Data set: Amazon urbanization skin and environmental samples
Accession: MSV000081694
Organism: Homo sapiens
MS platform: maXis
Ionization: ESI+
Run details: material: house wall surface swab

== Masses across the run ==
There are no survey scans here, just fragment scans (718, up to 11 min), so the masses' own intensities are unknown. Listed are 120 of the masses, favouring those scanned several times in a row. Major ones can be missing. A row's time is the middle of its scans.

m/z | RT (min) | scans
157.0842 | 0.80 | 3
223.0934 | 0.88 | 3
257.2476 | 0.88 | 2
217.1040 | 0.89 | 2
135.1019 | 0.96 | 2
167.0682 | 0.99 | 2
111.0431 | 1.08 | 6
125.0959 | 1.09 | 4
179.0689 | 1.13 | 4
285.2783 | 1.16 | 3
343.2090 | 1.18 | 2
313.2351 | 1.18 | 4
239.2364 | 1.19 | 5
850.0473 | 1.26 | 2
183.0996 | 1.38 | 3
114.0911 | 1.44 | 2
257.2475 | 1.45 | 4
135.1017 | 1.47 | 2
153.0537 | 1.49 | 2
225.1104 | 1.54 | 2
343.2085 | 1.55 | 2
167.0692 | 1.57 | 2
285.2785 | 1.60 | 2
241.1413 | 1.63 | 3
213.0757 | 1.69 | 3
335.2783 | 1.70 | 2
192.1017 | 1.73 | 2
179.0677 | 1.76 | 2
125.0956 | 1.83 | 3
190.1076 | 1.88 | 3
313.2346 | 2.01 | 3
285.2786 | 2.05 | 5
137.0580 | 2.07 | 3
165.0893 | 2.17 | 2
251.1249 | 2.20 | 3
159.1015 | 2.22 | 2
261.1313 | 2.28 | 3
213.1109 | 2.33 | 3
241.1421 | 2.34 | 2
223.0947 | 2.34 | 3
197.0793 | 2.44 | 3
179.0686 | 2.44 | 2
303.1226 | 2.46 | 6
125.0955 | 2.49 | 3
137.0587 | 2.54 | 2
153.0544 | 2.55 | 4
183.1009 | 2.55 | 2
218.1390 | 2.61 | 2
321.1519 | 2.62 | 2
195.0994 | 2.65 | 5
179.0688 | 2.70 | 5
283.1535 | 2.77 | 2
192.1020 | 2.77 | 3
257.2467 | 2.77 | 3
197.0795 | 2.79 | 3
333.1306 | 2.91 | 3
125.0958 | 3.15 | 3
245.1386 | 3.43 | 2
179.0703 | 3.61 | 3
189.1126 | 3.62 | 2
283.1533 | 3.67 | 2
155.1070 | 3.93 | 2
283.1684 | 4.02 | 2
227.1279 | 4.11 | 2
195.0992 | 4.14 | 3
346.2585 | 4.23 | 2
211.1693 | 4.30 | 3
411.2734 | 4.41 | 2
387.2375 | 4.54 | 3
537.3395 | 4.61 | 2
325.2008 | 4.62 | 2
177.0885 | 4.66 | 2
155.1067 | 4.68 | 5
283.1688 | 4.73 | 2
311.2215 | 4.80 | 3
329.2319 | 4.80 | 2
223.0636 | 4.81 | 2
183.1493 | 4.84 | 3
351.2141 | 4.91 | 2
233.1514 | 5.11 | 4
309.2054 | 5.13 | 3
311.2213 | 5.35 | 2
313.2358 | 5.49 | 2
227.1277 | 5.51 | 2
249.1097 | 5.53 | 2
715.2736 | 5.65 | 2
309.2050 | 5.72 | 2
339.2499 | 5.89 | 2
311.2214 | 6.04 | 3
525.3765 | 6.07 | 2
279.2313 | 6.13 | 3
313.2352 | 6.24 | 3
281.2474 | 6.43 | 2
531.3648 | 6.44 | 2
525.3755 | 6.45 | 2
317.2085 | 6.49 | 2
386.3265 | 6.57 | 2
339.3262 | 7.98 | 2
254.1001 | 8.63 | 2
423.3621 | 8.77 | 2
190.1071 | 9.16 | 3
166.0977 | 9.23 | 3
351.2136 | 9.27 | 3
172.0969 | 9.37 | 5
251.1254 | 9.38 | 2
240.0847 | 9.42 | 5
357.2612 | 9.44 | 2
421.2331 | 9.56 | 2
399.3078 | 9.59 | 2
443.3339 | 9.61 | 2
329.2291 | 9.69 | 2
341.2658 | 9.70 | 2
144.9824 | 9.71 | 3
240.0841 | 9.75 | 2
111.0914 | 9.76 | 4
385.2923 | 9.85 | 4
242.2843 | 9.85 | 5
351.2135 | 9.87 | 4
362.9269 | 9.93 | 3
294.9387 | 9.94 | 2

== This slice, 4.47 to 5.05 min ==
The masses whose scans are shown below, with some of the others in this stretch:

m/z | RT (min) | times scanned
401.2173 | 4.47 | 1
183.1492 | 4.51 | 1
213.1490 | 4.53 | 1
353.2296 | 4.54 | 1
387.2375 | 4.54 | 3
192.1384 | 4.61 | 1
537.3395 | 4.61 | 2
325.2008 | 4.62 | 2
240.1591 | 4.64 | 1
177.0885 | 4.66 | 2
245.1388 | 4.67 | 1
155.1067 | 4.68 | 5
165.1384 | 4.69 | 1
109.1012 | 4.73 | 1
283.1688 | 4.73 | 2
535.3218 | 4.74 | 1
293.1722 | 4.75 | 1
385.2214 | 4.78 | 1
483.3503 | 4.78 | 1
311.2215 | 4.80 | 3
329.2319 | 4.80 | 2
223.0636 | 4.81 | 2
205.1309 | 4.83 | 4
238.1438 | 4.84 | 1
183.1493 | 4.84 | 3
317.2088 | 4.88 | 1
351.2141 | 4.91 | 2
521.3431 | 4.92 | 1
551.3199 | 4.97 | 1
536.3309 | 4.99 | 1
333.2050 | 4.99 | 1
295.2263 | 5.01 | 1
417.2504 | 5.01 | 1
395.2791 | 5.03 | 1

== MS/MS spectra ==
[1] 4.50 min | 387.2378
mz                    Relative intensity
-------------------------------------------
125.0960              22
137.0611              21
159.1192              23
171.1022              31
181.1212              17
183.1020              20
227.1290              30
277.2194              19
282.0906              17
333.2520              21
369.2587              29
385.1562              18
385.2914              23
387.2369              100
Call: Tentative composition C20H35O7+.

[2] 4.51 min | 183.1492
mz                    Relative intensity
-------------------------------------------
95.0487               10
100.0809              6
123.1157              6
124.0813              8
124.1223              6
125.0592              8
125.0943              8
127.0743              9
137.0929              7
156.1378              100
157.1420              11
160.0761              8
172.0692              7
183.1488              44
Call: Likely formula C10H18N2O ([M+H]+, ion C10H19N2O+).
Assigned peaks: 183.1488 C10H19N2O+ (precursor); 156.1378 C9H18NO+ (HCN lost); 123.1157 C9H15+ (CH4N2O lost); 95.0487 C6H7O+ (C4H12N2 lost)

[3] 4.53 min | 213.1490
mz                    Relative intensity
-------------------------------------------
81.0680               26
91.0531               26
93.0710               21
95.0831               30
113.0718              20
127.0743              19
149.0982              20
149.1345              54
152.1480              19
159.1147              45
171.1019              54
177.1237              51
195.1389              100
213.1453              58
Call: Precursor loses H2O to 195.1389, C3H6 to 171.1019. Low-mass fragments fit 93.0710 C7H9+.

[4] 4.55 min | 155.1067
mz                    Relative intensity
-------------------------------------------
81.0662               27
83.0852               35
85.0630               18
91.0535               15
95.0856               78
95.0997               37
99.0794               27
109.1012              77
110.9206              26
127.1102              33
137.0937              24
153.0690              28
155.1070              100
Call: Composition C9H15O2+; not identified further.
Assigned peaks: 155.1070 C9H15O2+ (precursor); 109.1012 C8H13+ (CH2O2 lost); 99.0794 C6H11O+ (C3H4O lost); 95.0856 C7H11+ (C2H4O2 lost); 91.0535 C7H7+; 83.0852 C6H11+ (C3H4O2 lost)

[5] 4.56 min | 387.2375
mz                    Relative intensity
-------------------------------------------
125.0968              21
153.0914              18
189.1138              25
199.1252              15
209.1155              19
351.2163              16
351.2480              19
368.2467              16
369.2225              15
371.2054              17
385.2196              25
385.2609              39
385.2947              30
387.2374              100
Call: Tentative composition C20H35O7+.

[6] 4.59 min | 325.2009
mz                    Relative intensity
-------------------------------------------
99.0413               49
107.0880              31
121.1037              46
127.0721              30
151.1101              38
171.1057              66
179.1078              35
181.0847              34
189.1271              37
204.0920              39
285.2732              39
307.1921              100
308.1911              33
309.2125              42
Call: Tentative composition C18H29O5+. Much of the strong signal is not assigned to this ion.

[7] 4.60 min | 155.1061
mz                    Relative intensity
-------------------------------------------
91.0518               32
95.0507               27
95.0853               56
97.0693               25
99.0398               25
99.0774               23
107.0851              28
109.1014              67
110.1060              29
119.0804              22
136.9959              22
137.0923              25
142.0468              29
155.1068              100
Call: Likely formula C9H14O2 ([M+H]+, ion C9H15O2+).

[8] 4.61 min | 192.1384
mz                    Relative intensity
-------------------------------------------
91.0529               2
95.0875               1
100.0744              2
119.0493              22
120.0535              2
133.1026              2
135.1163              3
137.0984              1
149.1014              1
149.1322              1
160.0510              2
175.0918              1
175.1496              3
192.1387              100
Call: Composition C12H18NO+; not identified further.
Assigned peaks: 192.1387 C12H18NO+ (precursor); 149.1322 C11H17+ (HNCO lost); 135.1163 C10H15+ (C2H3NO lost); 119.0493 C8H7O+ (C4H11N lost)

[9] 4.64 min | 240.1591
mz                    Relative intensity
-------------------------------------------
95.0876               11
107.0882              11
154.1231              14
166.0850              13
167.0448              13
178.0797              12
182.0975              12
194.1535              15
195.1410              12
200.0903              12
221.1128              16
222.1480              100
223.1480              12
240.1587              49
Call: Likely formula C13H21NO3 ([M+H]+, ion C13H22NO3+).

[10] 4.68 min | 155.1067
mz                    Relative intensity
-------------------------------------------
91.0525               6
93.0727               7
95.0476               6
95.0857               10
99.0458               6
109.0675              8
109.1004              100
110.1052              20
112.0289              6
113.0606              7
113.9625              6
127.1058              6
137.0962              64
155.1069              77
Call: Composition C9H15O2+; not identified further. This scan alone may not settle the call.
Assigned peaks: 155.1069 C9H15O2+ (precursor); 137.0962 C9H13O+ (H2O lost); 113.0606 C6H9O2+ (C3H6 lost); 109.1004 C8H13+ (CH2O2 lost); 95.0857 C7H11+ (C2H4O2 lost)

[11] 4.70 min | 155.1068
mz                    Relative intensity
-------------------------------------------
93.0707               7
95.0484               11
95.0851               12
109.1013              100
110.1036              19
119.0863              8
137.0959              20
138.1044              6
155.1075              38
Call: Composition C9H15O2+; not identified further.
Assigned peaks: 155.1075 C9H15O2+ (precursor); 137.0959 C9H13O+ (H2O lost); 119.0863 C9H11+ (2 H2O lost); 109.1013 C8H13+ (CH2O2 lost); 95.0851 C7H11+ (C2H4O2 lost); 95.0484 C6H7O+ (C3H8O lost); 93.0707 C7H9+ (C2H6O2 lost)

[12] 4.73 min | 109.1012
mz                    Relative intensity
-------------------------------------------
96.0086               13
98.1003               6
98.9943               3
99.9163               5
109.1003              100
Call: Composition C8H13+; not identified further. Possibly formed in the source.

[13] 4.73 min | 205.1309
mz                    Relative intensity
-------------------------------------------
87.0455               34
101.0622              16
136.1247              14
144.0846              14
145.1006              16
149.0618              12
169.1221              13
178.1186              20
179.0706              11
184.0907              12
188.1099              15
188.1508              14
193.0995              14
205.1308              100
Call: Tentative composition C10H18N2NaO+. This spectrum alone may not be enough to confirm it. Much of the strong signal is not assigned to this ion.

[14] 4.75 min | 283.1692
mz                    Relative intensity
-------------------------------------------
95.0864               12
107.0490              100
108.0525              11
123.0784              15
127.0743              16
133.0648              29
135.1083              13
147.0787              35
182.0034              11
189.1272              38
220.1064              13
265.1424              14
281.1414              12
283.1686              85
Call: Composition C19H23O2+; not identified further.
Assigned peaks: 283.1686 C19H23O2+ (precursor); 189.1272 C13H17O+ (C6H6O lost); 133.0648 C9H9O+; 127.0743 C7H11O2+; 107.0490 C7H7O+; 95.0864 C7H11+

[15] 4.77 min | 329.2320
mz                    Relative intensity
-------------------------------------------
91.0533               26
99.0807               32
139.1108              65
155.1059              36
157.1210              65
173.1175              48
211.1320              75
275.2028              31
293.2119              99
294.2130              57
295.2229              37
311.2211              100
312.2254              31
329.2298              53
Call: Tentative composition C18H33O5+. This scan alone may not settle the call.

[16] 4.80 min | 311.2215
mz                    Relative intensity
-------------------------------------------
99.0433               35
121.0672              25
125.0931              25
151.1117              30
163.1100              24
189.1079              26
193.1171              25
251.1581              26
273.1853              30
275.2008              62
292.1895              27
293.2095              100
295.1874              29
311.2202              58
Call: Likely formula C18H30O4 ([M+H]+, ion C18H31O4+). Much of the strong signal is not assigned to this ion.

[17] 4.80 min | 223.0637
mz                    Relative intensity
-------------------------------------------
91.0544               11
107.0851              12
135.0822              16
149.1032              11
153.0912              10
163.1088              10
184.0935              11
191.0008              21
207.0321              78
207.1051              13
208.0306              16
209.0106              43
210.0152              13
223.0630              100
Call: Low-mass fragments fit 107.0851 C8H11+, 91.0544 C7H7+.

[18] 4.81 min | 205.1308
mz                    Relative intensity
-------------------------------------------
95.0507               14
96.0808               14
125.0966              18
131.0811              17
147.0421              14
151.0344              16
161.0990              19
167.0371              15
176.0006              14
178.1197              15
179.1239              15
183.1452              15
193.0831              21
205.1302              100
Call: Tentative composition C10H18N2NaO+. Another ion of the same compound would help confirm this. Much of the strong signal is not assigned to this ion.

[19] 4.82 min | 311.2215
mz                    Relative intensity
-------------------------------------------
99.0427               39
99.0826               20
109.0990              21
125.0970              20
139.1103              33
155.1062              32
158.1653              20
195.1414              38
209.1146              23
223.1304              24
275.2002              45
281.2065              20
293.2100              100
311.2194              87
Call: Composition C18H31O4+; not identified further. This scan alone may not settle the call.

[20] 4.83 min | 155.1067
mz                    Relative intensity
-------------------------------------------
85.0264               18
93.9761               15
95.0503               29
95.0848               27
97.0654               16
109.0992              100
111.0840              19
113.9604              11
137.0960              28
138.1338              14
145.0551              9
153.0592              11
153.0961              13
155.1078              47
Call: Composition C9H15O2+; not identified further. This scan alone may not settle the call.

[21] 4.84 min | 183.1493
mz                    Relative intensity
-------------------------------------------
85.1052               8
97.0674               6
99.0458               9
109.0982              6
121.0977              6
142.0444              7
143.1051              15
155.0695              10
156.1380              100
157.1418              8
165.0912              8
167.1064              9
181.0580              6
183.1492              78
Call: Tentative composition C10H19N2O+.
Assigned peaks: 183.1492 C10H19N2O+ (precursor); 156.1380 C9H18NO+ (HCN lost)

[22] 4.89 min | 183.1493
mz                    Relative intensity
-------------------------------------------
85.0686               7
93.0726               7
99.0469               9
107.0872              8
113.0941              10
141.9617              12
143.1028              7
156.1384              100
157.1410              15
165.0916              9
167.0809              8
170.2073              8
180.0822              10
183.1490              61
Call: Likely formula C10H18N2O ([M+H]+, ion C10H19N2O+).
Assigned peaks: 183.1490 C10H19N2O+ (precursor); 156.1384 C9H18NO+ (HCN lost)

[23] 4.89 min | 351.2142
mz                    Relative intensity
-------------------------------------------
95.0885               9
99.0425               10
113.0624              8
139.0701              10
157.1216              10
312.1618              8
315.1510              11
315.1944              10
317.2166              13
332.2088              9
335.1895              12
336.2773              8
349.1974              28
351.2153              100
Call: Tentative composition C18H32NaO5+. Another ion of the same compound would help confirm this.

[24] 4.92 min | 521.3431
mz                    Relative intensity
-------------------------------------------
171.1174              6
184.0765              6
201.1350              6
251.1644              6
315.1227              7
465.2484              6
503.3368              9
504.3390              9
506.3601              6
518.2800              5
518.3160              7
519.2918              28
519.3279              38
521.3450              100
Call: Low-mass fragments fit 171.1174 C13H15+.

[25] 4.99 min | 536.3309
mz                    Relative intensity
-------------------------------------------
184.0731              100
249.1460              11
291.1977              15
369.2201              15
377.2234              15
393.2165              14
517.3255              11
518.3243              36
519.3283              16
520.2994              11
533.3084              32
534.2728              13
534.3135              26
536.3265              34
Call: Unknown.

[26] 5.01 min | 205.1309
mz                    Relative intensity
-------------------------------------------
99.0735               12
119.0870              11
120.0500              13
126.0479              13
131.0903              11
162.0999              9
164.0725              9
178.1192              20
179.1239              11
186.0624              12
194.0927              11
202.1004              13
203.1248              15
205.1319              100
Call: Tentative composition C10H18N2NaO+. Another ion of the same compound would help confirm this.

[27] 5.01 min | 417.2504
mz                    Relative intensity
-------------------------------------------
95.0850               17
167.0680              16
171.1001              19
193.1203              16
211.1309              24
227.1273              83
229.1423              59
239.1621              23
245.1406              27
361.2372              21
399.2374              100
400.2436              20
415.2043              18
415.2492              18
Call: Ranked ion formulas (unconfirmed): C22H33N4O4+ 0.19. Low-mass fragments fit 95.0850 C7H11+.

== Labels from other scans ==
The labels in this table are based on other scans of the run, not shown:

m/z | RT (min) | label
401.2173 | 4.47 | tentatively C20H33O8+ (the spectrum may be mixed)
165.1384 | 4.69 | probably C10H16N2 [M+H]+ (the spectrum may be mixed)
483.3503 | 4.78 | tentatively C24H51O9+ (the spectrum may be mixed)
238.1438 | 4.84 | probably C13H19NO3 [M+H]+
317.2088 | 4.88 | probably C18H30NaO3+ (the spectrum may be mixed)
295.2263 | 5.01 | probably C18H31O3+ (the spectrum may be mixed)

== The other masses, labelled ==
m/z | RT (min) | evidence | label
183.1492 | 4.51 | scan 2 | probably C10H18N2O [M+H]+
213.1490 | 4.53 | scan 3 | no label
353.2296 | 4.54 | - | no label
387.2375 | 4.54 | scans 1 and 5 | tentatively C20H35O7+
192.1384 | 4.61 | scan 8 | C12H18NO+
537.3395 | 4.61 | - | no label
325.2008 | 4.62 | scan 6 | tentatively C18H29O5+ (the spectrum may be mixed)
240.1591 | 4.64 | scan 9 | probably C13H21NO3 [M+H]+
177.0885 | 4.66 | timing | probably [M+Na]+ of the molecule that gives 155.1067 (C9H14O2)
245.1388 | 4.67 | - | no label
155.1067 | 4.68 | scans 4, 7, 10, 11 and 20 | probably C9H14O2 [M+H]+
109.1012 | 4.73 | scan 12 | probably C8H13+
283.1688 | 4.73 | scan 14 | C19H23O2+
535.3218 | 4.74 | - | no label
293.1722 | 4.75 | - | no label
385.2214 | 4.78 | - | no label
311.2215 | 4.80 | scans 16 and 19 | probably C18H30O4 [M+H]+ (the spectrum may be mixed)
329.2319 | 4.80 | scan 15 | tentatively C18H33O5+
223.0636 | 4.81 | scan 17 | no label
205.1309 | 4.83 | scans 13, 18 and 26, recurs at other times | tentatively C10H18N2NaO+ (the spectrum may be mixed) (perhaps background, or a peak's tail)
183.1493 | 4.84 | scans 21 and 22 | probably C10H18N2O [M+H]+
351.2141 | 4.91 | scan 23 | tentatively C18H32NaO5+
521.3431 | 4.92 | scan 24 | no label
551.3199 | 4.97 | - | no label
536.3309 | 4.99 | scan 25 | no label
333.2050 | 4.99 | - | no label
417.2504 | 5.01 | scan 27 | no label
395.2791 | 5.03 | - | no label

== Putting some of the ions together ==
- At 4.68 min, 2 masses probably come from one molecule, C9H14O2: 155.1067 [M+H]+ and 177.0885 [M+Na]+.